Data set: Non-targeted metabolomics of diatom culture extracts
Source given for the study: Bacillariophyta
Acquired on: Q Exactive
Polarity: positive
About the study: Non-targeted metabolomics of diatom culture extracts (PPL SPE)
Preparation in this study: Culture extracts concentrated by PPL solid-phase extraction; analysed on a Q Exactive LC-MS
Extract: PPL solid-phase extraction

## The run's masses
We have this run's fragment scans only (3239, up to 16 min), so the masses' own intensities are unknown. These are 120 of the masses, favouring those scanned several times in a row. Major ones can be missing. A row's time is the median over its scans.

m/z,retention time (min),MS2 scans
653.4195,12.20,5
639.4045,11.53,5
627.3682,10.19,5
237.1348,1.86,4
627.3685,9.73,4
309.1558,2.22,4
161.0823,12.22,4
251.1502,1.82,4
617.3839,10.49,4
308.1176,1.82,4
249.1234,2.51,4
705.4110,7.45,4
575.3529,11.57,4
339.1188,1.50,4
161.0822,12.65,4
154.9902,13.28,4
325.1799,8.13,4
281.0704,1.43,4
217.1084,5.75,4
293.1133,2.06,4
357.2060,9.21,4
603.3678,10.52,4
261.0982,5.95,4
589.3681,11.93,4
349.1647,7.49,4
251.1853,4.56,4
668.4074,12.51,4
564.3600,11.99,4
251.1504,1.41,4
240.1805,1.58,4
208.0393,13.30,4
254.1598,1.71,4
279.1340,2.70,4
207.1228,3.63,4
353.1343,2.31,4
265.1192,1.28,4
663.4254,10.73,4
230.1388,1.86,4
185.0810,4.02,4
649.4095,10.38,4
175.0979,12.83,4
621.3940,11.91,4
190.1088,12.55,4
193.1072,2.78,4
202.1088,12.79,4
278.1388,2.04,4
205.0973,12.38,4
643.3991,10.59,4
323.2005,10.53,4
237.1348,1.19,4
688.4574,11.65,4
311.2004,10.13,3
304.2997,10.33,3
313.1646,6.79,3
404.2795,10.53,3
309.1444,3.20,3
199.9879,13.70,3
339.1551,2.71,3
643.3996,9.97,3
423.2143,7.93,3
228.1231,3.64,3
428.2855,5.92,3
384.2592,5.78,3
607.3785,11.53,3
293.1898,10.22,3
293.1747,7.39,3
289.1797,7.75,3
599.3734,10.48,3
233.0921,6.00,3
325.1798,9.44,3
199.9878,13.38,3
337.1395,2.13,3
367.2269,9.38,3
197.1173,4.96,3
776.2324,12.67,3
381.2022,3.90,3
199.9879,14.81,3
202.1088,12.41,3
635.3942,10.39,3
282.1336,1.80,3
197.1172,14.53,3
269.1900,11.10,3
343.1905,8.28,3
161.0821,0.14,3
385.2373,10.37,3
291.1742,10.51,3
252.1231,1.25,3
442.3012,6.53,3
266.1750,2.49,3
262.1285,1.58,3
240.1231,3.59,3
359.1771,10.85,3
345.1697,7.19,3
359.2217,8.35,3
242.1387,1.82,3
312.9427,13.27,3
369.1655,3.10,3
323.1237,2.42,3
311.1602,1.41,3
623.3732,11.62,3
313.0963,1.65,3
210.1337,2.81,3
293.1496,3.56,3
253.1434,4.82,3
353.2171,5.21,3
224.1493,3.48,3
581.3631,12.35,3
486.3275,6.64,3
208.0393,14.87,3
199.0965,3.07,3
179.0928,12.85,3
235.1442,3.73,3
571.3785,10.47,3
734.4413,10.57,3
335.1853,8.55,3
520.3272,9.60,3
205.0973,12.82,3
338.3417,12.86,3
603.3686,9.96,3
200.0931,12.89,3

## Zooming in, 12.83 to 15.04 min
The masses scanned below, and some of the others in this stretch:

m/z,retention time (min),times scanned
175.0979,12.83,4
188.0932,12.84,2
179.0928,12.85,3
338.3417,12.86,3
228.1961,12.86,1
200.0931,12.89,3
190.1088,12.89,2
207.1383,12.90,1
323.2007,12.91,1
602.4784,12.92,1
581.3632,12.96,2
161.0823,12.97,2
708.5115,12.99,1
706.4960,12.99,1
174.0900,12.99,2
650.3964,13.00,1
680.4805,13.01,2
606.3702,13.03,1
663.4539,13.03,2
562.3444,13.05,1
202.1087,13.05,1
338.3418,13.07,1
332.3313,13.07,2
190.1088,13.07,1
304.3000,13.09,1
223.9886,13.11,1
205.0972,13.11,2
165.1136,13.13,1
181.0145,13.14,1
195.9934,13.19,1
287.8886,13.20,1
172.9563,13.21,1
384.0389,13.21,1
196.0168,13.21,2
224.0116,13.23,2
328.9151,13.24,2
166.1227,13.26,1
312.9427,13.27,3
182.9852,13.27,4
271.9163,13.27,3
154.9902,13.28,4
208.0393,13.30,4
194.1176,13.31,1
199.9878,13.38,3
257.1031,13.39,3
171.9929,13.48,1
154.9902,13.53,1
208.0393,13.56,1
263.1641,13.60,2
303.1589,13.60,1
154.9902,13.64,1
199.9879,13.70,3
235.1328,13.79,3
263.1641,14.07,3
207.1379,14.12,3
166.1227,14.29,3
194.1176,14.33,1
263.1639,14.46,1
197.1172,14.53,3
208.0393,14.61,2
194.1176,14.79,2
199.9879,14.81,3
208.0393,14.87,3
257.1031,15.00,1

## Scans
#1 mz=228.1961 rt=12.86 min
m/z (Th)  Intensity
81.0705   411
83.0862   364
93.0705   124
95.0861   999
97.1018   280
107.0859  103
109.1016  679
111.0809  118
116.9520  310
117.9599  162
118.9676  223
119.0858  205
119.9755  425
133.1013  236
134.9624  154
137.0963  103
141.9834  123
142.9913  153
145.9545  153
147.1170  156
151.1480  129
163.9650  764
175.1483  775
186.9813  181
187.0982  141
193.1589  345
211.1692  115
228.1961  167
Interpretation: Ion formula C13H26NO2+; adduct and structure open. Estimated probability 0.99.
Annotated peaks:
81.0705 = C6H9+
83.0862 = C6H11+
93.0705 = C7H9+
95.0861 = C7H11+
97.1018 = C7H13+
107.0859 = C8H11+
109.1016 = C8H13+
111.0809 = C7H11O+
119.0858 = C9H11+
147.1170 = C11H15+
151.1480 = C11H19+ (loss of C2H7NO2)
175.1483 = C13H19+ (loss of 2 H2O + NH3)
193.1589 = C13H21O+ (loss of H2O + NH3)
211.1692 = C13H23O2+ (loss of NH3)
228.1961 = C13H26NO2+ precursor

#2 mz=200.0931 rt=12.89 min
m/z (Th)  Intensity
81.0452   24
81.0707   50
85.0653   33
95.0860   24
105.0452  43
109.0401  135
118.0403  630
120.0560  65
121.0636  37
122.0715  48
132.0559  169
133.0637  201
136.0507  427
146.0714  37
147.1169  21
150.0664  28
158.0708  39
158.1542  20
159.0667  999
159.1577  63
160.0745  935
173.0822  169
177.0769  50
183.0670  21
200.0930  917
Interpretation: Ion formula C10H10N5+; adduct and structure open. Estimated probability 0.93.
Annotated peaks:
105.0452 = C6H5N2+ (loss of C4H5N3)
118.0403 = C6H4N3+ (loss of C4H6N2)
120.0560 = C6H6N3+ (loss of C4H4N2)
122.0715 = C6H8N3+ (loss of C4H2N2)
132.0559 = C7H6N3+ (loss of C3H4N2)
133.0637 = C7H7N3+•
159.0667 = C8H7N4+ (loss of C2H3N)
160.0745 = C8H8N4+•
173.0822 = C9H9N4+ (loss of HCN)
200.0930 = C10H10N5+ precursor

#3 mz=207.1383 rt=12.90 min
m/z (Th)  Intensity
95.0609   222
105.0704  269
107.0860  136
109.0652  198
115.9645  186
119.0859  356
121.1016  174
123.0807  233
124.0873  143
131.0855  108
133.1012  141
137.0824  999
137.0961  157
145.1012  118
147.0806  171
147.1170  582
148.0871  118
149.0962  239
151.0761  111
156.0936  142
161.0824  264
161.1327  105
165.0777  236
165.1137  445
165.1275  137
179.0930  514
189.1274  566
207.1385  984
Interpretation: Ion formula C13H19O2+; adduct and structure open. Estimated probability 1.00.
Annotated peaks:
105.0704 = C8H9+
107.0860 = C8H11+
109.0652 = C7H9O+ (loss of C6H10O)
119.0859 = C9H11+ (loss of C4H8O2)
131.0855 = C10H11+ (loss of C3H8O2)
137.0961 = C9H13O+ (loss of C4H6O)
147.0806 = C10H11O+ (loss of C3H8O)
147.1170 = C11H15+ (loss of C2H4O2)
151.0761 = C9H11O2+ (loss of C4H8)
156.0936 = C12H12+•
161.1327 = C12H17+ (loss of CH2O2)
165.1275 = C11H17O+ (loss of C2H2O)
189.1274 = C13H17O+ (loss of H2O)
207.1385 = C13H19O2+ precursor

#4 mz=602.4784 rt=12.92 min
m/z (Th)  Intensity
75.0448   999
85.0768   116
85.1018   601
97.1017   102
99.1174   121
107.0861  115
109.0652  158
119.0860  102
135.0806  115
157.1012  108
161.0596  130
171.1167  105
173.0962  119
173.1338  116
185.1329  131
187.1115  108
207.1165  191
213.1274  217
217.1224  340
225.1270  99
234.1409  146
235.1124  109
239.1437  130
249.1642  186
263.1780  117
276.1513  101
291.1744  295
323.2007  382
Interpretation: Small ions: 171.1167 C13H15+, 157.1012 C12H13+, 109.0652 C7H9O+. No confident formula. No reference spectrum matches.

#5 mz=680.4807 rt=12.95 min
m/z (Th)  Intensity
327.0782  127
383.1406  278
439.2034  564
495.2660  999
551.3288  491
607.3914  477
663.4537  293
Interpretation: Tentatively Tris(2,4-di-tert-butylphenyl)phosphate, CC(C)(C)c1ccc(OP(=O)(Oc2ccc(C(C)(C)C)cc2C(C)(C)C)Oc2ccc(C(C)(C)C)cc2C(C)(C)C)c(C(C)(C)C)c1 (C42H63O4P, [M+NH4]+). Estimated probability 0.53.
Possible structures for C42H63O4P [M+NH4]+ (probability):
0.53 Tris(2,4-di-tert-butylphenyl)phosphate, CC(C)(C)c1ccc(OP(=O)(Oc2ccc(C(C)(C)C)cc2C(C)(C)C)Oc2ccc(C(C)(C)C)cc2C(C)(C)C)c(C(C)(C)C)c1
0.47 something else
Annotated peaks:
327.0782 = C18H16O4P+
383.1406 = C22H24O4P+
439.2034 = C26H32O4P+
495.2660 = C30H40O4P+
551.3288 = C34H48O4P+
607.3914 = C38H56O4P+ (loss of C4H11N)
663.4537 = C42H64O4P+ (loss of NH3)

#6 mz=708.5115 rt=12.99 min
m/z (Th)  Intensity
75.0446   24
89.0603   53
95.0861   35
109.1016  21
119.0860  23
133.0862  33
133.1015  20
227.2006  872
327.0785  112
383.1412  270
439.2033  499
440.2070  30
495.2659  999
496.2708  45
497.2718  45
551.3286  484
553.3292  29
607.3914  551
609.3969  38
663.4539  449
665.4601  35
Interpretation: Mass differences fit C2H7N to 663.4539. Formula candidates: C44H71NO4P+, score 0.12. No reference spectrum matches.

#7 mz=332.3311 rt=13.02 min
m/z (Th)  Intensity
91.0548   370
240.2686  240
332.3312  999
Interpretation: Benzyl-dimethyl-tetradecylammonium, CCCCCCCCCCCCCC[N+](C)(C)Cc1ccccc1 or a close isomer (C23H42N, [M]+). Estimated probability 0.97. Likely class: Benzene and substituted derivatives.
Annotated peaks:
91.0548 = C7H7+
240.2686 = C16H34N+ (loss of C7H8)
332.3312 = C23H42N+ precursor

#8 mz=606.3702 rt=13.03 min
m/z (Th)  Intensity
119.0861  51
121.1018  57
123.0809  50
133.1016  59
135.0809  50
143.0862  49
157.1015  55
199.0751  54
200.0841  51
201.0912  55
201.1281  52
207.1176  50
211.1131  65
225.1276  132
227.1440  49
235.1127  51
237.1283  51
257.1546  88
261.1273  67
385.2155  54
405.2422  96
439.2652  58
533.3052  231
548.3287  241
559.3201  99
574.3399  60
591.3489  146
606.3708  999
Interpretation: Small ions: 157.1015 C12H13+. No confident formula. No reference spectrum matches.

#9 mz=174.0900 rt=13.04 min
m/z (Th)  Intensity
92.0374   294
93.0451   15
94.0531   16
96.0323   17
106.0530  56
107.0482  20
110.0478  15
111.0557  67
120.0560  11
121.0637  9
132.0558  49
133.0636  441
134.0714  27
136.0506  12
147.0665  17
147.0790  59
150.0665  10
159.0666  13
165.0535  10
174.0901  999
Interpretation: Mass differences fit HCN to 147.0790. Small ions: 134.0714 C7H8N3+, 132.0558 C7H6N3+. No confident formula. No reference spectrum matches.

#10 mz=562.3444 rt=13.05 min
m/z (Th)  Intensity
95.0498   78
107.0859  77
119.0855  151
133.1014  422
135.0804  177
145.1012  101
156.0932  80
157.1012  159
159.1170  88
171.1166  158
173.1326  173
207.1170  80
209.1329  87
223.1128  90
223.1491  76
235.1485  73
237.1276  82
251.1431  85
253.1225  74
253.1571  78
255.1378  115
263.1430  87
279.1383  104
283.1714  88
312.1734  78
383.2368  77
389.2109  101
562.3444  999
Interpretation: Small ions: 173.1326 C13H17+, 171.1166 C13H15+, 159.1170 C12H15+, 157.1012 C12H13+, 119.0855 C9H11+, 107.0859 C8H11+. No confident formula. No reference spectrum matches.

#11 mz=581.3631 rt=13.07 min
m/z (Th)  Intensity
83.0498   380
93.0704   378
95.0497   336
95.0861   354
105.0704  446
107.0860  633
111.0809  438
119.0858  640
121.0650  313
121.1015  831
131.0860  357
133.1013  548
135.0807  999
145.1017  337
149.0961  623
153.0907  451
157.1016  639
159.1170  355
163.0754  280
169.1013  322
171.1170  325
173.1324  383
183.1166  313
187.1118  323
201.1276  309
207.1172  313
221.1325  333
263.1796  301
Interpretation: Tentative composition C39H49O4+. Estimated probability 0.52.
Annotated peaks:
83.0498 = C5H7O+
93.0704 = C7H9+
95.0497 = C6H7O+
95.0861 = C7H11+
105.0704 = C8H9+
107.0860 = C8H11+
111.0809 = C7H11O+
119.0858 = C9H11+
121.0650 = C8H9O+
131.0860 = C10H11+
153.0907 = C9H13O2+
157.1016 = C12H13+
159.1170 = C12H15+
163.0754 = C10H11O2+
169.1013 = C13H13+
171.1170 = C13H15+
173.1324 = C13H17+
183.1166 = C14H15+
187.1118 = C13H15O+
201.1276 = C14H17O+
207.1172 = C16H15+
221.1325 = C17H17+
263.1796 = C20H23+

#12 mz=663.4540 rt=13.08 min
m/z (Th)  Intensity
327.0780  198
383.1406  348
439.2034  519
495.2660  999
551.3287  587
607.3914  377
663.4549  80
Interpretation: Appears at about the same time as scan 5, and together they fit one molecule, C42H63O4P, as [M+NH4]+ there and [M+H]+ here. Neutral formula C42H63O4P ([M+H]+); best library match Tris(2,4-di-tert-butylphenyl)phosphate, SMILES CC(C)(C)c1ccc(OP(=O)(Oc2ccc(C(C)(C)C)cc2C(C)(C)C)Oc2ccc(C(C)(C)C)cc2C(C)(C)C)c(C(C)(C)C)c1.
Annotated peaks:
383.1406 = C22H24O4P+
439.2034 = C26H32O4P+
495.2660 = C30H40O4P+
551.3287 = C34H48O4P+
607.3914 = C38H56O4P+ (loss of C4H8)
663.4549 = C42H64O4P+ precursor

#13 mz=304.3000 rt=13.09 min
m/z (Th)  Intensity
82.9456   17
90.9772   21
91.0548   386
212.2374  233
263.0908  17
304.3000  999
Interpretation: Benzododecinium, CCCCCCCCCCCC[N+](C)(C)Cc1ccccc1 or a close isomer (C21H38N, [M]+). Estimated probability 0.97.
Annotated peaks:
91.0548 = C7H7+
212.2374 = C14H30N+ (loss of C7H8)
304.3000 = C21H38N+ precursor

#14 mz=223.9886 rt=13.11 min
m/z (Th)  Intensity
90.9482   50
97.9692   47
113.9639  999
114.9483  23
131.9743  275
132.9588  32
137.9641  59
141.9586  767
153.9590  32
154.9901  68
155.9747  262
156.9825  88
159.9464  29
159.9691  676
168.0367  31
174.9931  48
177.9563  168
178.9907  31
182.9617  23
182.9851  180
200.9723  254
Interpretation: Reads as inorganic or metal-containing ion. Estimated probability 0.80.

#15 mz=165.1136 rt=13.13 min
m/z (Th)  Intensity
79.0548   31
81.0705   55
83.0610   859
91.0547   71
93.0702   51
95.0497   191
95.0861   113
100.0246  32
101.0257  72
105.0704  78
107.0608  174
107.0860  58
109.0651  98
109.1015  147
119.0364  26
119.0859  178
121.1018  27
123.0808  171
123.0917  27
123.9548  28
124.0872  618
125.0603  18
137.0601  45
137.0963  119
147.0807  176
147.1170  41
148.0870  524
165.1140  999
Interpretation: Ion formula C8H13N4+; adduct and structure open. Estimated probability 0.95.
Annotated peaks:
81.0705 = C6H9+ (loss of C2H4N4)
83.0610 = C4H7N2+ (loss of C4H6N2)
107.0608 = C6H7N2+ (loss of C2H6N2)
124.0872 = C6H10N3+ (loss of C2H3N)
148.0870 = C8H10N3+ (loss of NH3)
165.1140 = C8H13N4+ precursor

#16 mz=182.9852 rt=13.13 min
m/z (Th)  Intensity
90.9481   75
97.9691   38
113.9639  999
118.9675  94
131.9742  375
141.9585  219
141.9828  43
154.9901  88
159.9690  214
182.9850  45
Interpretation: Reads as inorganic or metal-containing ion. Estimated probability 0.80.

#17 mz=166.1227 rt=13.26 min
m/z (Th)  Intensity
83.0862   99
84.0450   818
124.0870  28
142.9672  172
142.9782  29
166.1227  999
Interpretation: Ion formula C10H16NO+; adduct and structure open. Estimated probability 0.98.
Annotated peaks:
83.0862 = C6H11+ (loss of C4H5NO)
84.0450 = C4H6NO+ (loss of C6H10)
166.1227 = C10H16NO+ precursor

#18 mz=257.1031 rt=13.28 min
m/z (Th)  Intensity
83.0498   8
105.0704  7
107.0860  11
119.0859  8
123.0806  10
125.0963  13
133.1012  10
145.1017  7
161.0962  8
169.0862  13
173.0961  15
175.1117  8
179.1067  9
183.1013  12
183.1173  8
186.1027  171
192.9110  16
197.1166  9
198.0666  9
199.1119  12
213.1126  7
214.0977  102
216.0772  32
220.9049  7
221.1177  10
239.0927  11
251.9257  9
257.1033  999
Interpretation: C13H13N4O2+; most likely C13H12N4O2 as [M+H]+. No structure assigned. Estimated probability 0.96.
Possible structures for C13H12N4O2 [M+H]+ (probability):
0.15 Lumiflavin, Cc1cc2nc3c(O)nc(=O)nc-3n(C)c2cc1C
0.85 something else
Annotated peaks:
83.0498 = C5H7O+
105.0704 = C8H9+
119.0859 = C9H11+
161.0962 = C11H13O+ (loss of C2N4O)
186.1027 = C11H12N3+ (loss of C2HNO2)
198.0666 = C11H8N3O+ (loss of C2H5NO)
213.1126 = C12H13N4+ (loss of CO2)
214.0977 = C12H12N3O+ (loss of HNCO)
216.0772 = C11H10N3O2+ (loss of C2H3N)
239.0927 = C13H11N4O+ (loss of H2O)
257.1033 = C13H13N4O2+ precursor

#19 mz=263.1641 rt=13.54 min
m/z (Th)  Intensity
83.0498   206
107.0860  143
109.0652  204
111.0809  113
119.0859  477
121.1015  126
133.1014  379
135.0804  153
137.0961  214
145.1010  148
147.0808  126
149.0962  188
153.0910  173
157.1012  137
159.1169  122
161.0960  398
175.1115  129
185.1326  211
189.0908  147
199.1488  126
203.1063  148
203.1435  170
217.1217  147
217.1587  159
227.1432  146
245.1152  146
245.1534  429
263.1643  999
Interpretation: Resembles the [M+H]+ spectrum of Rupestonic acid (C=C(C(=O)O)C1CCC(C)C2CC(=O)C(C)=C2C1, m/z 249.1485); the precursor differs by +CH2. So [M+H]+ of C16H22O3. Treat the relationship as a lead only.
Annotated peaks:
83.0498 = C5H7O+
107.0860 = C8H11+
109.0652 = C7H9O+
111.0809 = C7H11O+
119.0859 = C9H11+
137.0961 = C9H13O+
147.0808 = C10H11O+
153.0910 = C9H13O2+
157.1012 = C12H13+
159.1169 = C12H15+
161.0960 = C11H13O+
175.1115 = C12H15O+ (loss of C4H8O2)
185.1326 = C14H17+ (loss of C2H6O3)
189.0908 = C12H13O2+ (loss of C4H10O)
199.1488 = C15H19+ (loss of CH2O2 + H2O)
203.1063 = C13H15O2+ (loss of C3H8O)
203.1435 = C14H19O+ (loss of C2H4O2)
217.1587 = C15H21O+ (loss of CH2O2)
227.1432 = C16H19O+ (loss of 2 H2O)
245.1534 = C16H21O2+ (loss of H2O)
263.1643 = C16H23O3+ precursor

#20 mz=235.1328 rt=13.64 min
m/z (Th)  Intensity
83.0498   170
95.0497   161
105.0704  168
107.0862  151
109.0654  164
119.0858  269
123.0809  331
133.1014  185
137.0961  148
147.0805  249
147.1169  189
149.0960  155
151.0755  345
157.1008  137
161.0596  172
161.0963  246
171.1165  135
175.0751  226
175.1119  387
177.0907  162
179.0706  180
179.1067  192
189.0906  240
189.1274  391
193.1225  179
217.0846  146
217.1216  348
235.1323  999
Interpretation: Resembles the [M+H-2H2O]+ spectrum of artemisinin (CC1CCC2C(C)C(=O)OC3OC4(C)CCC1C32OO4, m/z 247.1329); the precursor differs by -C. Ion formula C14H19O3+. The formula is firmer than the structure.
Annotated peaks:
83.0498 = C5H7O+
95.0497 = C6H7O+
105.0704 = C8H9+
107.0862 = C8H11+
109.0654 = C7H9O+
119.0858 = C9H11+
137.0961 = C9H13O+ (loss of C5H6O2)
147.0805 = C10H11O+ (loss of C4H8O2)
147.1169 = C11H15+ (loss of C3H4O3)
151.0755 = C9H11O2+ (loss of C5H8O)
161.0963 = C11H13O+ (loss of C3H6O2)
171.1165 = C13H15+ (loss of CH2O2 + H2O)
175.1119 = C12H15O+ (loss of C2H4O2)
177.0907 = C11H13O2+ (loss of C3H6O)
179.1067 = C11H15O2+ (loss of C3H4O)
189.0906 = C12H13O2+ (loss of C2H6O)
189.1274 = C13H17O+ (loss of CH2O2)
193.1225 = C12H17O2+ (loss of C2H2O)
217.1216 = C14H17O2+ (loss of H2O)
235.1323 = C14H19O3+ precursor

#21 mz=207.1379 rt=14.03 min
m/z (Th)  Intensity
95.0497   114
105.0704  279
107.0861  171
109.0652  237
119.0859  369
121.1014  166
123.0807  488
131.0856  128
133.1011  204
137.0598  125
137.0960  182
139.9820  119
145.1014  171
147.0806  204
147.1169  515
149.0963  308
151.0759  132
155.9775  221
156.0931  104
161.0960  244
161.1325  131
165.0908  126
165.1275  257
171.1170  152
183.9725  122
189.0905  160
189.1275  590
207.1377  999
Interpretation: Ion formula C13H19O2+; adduct and structure open. Estimated probability 1.00.
Annotated peaks:
95.0497 = C6H7O+
105.0704 = C8H9+
107.0861 = C8H11+
109.0652 = C7H9O+ (loss of C6H10O)
119.0859 = C9H11+ (loss of C4H8O2)
131.0856 = C10H11+ (loss of C3H8O2)
137.0598 = C8H9O2+ (loss of C5H10)
137.0960 = C9H13O+ (loss of C4H6O)
147.0806 = C10H11O+ (loss of C3H8O)
147.1169 = C11H15+ (loss of C2H4O2)
151.0759 = C9H11O2+ (loss of C4H8)
156.0931 = C12H12+•
161.0960 = C11H13O+ (loss of C2H6O)
161.1325 = C12H17+ (loss of CH2O2)
165.0908 = C10H13O2+ (loss of C3H6)
165.1275 = C11H17O+ (loss of C2H2O)
171.1170 = C13H15+ (loss of 2 H2O)
189.1275 = C13H17O+ (loss of H2O)
207.1377 = C13H19O2+ precursor

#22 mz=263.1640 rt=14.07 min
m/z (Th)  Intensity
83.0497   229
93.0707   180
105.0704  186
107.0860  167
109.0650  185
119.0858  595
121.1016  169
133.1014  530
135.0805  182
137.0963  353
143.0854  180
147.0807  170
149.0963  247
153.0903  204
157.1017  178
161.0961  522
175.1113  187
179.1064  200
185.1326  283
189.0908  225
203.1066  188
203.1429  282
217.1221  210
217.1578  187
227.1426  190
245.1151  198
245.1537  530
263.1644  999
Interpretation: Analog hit: Damsin | C=C1C(=O)OC2C1CCC(C)C1CCC(=O)C12C | [M+H]+ | delta +14.0157 | +CH2. Formula C16H22O3, [M+H]+. Treat the relationship as a lead only.
Annotated peaks:
93.0707 = C7H9+
105.0704 = C8H9+
107.0860 = C8H11+
109.0650 = C7H9O+
119.0858 = C9H11+
137.0963 = C9H13O+
143.0854 = C11H11+
147.0807 = C10H11O+
157.1017 = C12H13+
161.0961 = C11H13O+
175.1113 = C12H15O+ (loss of C4H8O2)
185.1326 = C14H17+ (loss of C2H6O3)
189.0908 = C12H13O2+ (loss of C4H10O)
203.1066 = C13H15O2+ (loss of C3H8O)
203.1429 = C14H19O+ (loss of C2H4O2)
217.1578 = C15H21O+ (loss of CH2O2)
227.1426 = C16H19O+ (loss of 2 H2O)
245.1537 = C16H21O2+ (loss of H2O)
263.1644 = C16H23O3+ precursor

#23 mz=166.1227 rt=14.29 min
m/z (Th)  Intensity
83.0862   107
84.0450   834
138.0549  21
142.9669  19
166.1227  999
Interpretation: Ion formula C10H16NO+; adduct and structure open. Estimated probability 0.98.
Annotated peaks:
83.0862 = C6H11+ (loss of C4H5NO)
84.0450 = C4H6NO+ (loss of C6H10)
166.1227 = C10H16NO+ precursor

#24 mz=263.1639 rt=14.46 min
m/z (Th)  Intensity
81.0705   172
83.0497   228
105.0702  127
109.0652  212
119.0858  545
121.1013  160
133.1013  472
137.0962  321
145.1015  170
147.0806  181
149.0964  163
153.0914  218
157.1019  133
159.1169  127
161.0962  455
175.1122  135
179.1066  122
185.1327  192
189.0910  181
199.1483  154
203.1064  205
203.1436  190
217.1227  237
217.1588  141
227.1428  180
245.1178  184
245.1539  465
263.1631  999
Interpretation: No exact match. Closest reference: Walleminone, C=C1CC(O)C(O)C(C)C(=O)CC2C1CC2(C)C ([M+H-H2O]+ 235.1693), shifted by +27.9949 (+CO). Ion formula C16H23O3+. Treat the relationship as a lead only.
Annotated peaks:
81.0705 = C6H9+
83.0497 = C5H7O+
105.0702 = C8H9+
109.0652 = C7H9O+
119.0858 = C9H11+
137.0962 = C9H13O+
147.0806 = C10H11O+
157.1019 = C12H13+
159.1169 = C12H15+
161.0962 = C11H13O+
175.1122 = C12H15O+ (loss of C4H8O2)
179.1066 = C11H15O2+ (loss of C5H8O)
189.0910 = C12H13O2+ (loss of C4H10O)
199.1483 = C15H19+ (loss of CH2O2 + H2O)
203.1064 = C13H15O2+ (loss of C3H8O)
203.1436 = C14H19O+ (loss of C2H4O2)
217.1588 = C15H21O+ (loss of CH2O2)
227.1428 = C16H19O+ (loss of 2 H2O)
245.1539 = C16H21O2+ (loss of H2O)
263.1631 = C16H23O3+ precursor

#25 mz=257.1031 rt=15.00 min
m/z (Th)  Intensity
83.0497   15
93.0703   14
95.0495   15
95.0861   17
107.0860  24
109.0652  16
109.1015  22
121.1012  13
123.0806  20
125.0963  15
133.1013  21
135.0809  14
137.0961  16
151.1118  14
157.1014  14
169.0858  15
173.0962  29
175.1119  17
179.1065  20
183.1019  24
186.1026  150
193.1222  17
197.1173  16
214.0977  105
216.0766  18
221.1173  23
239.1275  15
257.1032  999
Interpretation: C13H13N4O2+; most likely C13H12N4O2 as [M+H]+. No structure assigned. Estimated probability 0.96.
Possible structures for C13H12N4O2 [M+H]+ (probability):
0.15 Lumiflavin, Cc1cc2nc3c(O)nc(=O)nc-3n(C)c2cc1C
0.85 something else
Annotated peaks:
83.0497 = C5H7O+
93.0703 = C7H9+
95.0495 = C6H7O+
109.0652 = C7H9O+
186.1026 = C11H12N3+ (loss of C2HNO2)
214.0977 = C12H12N3O+ (loss of HNCO)
216.0766 = C11H10N3O2+ (loss of C2H3N)
257.1032 = C13H13N4O2+ precursor

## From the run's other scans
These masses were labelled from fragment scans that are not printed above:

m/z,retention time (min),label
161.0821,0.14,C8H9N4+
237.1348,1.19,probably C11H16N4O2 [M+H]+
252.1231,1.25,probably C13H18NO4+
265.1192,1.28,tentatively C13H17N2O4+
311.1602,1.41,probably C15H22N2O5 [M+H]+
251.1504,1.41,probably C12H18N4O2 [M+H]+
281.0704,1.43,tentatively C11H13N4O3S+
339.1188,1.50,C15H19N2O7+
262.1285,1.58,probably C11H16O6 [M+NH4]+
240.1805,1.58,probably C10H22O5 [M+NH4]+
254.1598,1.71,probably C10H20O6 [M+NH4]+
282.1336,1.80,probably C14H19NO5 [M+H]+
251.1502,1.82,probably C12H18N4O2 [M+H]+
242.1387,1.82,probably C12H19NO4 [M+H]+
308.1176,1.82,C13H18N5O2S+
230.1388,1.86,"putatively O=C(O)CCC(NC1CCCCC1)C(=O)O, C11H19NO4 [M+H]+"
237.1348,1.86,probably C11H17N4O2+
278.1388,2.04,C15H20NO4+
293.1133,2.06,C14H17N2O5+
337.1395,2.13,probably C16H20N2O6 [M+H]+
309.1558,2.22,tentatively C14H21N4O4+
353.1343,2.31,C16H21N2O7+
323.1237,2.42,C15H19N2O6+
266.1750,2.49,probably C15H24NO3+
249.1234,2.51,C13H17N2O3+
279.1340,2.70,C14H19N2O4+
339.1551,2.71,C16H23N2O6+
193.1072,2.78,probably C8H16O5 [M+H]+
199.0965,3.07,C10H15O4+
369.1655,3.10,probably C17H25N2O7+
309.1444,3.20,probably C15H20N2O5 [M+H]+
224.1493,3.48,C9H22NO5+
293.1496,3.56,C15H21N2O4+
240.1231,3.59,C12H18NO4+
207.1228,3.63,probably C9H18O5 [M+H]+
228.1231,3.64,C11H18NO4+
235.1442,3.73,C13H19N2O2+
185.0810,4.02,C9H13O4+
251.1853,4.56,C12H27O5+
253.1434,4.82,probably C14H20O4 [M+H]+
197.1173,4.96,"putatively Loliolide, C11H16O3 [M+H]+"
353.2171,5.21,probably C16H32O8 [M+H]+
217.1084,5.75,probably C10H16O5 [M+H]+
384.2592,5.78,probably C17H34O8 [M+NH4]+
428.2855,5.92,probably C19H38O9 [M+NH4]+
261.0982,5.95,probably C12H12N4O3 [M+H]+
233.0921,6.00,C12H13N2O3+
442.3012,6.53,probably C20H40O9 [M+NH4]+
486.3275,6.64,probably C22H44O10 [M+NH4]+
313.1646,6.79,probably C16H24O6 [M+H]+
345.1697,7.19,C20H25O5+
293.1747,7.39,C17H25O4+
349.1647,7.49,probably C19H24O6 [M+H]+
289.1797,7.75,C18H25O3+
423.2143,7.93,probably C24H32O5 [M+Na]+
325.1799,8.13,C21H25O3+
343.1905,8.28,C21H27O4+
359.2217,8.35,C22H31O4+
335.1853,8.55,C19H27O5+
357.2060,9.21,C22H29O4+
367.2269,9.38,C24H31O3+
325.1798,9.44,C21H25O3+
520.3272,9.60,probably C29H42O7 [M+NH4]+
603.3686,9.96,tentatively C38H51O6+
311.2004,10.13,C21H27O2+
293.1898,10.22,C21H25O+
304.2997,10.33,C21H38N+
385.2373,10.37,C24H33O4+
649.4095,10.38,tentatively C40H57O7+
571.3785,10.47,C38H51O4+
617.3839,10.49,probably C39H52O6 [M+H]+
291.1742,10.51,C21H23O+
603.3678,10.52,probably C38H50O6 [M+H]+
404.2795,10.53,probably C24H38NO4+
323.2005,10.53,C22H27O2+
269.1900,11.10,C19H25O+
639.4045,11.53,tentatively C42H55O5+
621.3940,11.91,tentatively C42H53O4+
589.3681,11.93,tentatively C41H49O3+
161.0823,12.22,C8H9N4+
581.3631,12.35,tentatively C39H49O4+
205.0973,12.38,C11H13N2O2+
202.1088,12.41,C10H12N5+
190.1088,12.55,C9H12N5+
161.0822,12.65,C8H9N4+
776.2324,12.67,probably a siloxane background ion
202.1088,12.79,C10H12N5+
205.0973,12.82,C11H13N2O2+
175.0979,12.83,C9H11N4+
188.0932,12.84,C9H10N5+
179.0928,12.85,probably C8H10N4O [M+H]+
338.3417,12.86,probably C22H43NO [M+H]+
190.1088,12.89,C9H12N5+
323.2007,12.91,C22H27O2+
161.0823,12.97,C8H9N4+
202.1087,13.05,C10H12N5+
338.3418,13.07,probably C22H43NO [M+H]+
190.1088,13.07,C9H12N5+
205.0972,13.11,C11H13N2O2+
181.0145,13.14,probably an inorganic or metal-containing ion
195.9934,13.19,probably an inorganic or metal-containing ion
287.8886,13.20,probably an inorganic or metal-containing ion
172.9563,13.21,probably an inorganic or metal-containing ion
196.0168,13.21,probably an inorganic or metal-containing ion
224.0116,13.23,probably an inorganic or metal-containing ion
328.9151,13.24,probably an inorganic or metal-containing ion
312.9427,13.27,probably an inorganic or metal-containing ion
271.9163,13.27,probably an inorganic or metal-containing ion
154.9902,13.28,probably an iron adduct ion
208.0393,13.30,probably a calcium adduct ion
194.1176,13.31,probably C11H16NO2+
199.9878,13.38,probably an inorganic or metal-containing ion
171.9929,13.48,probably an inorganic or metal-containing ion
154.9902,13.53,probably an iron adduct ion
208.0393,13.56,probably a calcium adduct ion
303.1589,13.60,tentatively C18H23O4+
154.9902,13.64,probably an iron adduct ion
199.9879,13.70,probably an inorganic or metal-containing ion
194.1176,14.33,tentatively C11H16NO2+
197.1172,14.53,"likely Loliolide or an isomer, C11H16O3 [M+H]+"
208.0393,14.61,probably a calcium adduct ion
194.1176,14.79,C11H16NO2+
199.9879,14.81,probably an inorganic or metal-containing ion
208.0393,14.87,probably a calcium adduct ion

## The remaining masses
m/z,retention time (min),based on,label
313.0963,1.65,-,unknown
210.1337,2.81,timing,probably [M+NH4]+ of the molecule that gives 193.1072 (C8H16O5)
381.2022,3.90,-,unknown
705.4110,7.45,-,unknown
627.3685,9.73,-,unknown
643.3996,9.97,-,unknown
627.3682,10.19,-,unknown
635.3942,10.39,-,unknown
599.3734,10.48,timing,probably [M+H-H2O]+ of the molecule that gives 617.3839 (C39H52O6)
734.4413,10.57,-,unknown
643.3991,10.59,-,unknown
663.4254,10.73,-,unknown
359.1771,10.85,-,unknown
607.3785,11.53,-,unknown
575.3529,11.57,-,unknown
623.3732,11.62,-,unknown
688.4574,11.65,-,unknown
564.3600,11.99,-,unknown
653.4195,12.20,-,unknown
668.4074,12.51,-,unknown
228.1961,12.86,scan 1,C13H26NO2+
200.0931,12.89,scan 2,C10H10N5+
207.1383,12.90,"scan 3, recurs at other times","C13H19O2+ (perhaps background, or a peak's tail)"
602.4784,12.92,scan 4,unknown
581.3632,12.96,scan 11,tentatively C39H49O4+
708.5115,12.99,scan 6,unknown
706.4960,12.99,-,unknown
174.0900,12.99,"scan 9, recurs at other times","unknown (perhaps background, or a peak's tail)"
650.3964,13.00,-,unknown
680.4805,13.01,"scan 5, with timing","probably [M+NH4]+ of the molecule that gives 663.4539 (putatively Tris(2,4-di-tert-butylphenyl)phosphate), usually a lab contaminant"
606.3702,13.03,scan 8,unknown
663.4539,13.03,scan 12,"putatively Tris(2,4-di-tert-butylphenyl)phosphate, C42H63O4P [M+H]+, usually a lab contaminant"
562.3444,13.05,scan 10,unknown
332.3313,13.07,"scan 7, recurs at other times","Benzyl-dimethyl-tetradecylammonium or an isomer, C23H42N [M]+, usually a lab contaminant (perhaps background, or a peak's tail)"
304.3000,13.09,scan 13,"Benzododecinium or an isomer, C21H38N [M]+, usually a lab contaminant"
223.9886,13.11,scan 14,probably an inorganic or metal-containing ion
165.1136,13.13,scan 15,C8H13N4+
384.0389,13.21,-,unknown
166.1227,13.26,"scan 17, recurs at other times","C10H16NO+ (perhaps background, or a peak's tail)"
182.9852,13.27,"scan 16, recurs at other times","probably an inorganic or metal-containing ion (perhaps background, or a peak's tail)"
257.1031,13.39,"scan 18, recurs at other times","probably C13H12N4O2 [M+H]+ (perhaps background, or a peak's tail)"
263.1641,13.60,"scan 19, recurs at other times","probably C16H22O3 [M+H]+ (perhaps background, or a peak's tail)"
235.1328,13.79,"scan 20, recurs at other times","C14H19O3+ (perhaps background, or a peak's tail)"
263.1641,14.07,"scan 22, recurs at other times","probably C16H22O3 [M+H]+ (perhaps background, or a peak's tail)"
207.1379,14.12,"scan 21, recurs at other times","C13H19O2+ (perhaps background, or a peak's tail)"
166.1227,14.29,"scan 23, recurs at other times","C10H16NO+ (perhaps background, or a peak's tail)"
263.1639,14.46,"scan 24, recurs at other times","C16H23O3+ (perhaps background, or a peak's tail)"
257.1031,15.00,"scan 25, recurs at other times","probably C13H12N4O2 [M+H]+ (perhaps background, or a peak's tail)"

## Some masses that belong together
- At 2.78 min, 2 masses probably come from one molecule, C8H16O5: 193.1072 [M+H]+ and 210.1337 [M+NH4]+.
- At 10.49 min, 2 masses probably come from one molecule, C39H52O6: 617.3839 [M+H]+ and 599.3734 [M+H-H2O]+.
- At 13.03 min, 2 masses probably come from one molecule, putatively Tris(2,4-di-tert-butylphenyl)phosphate (C42H63O4P), usually a lab contaminant: 663.4539 [M+H]+ and 680.4805 [M+NH4]+.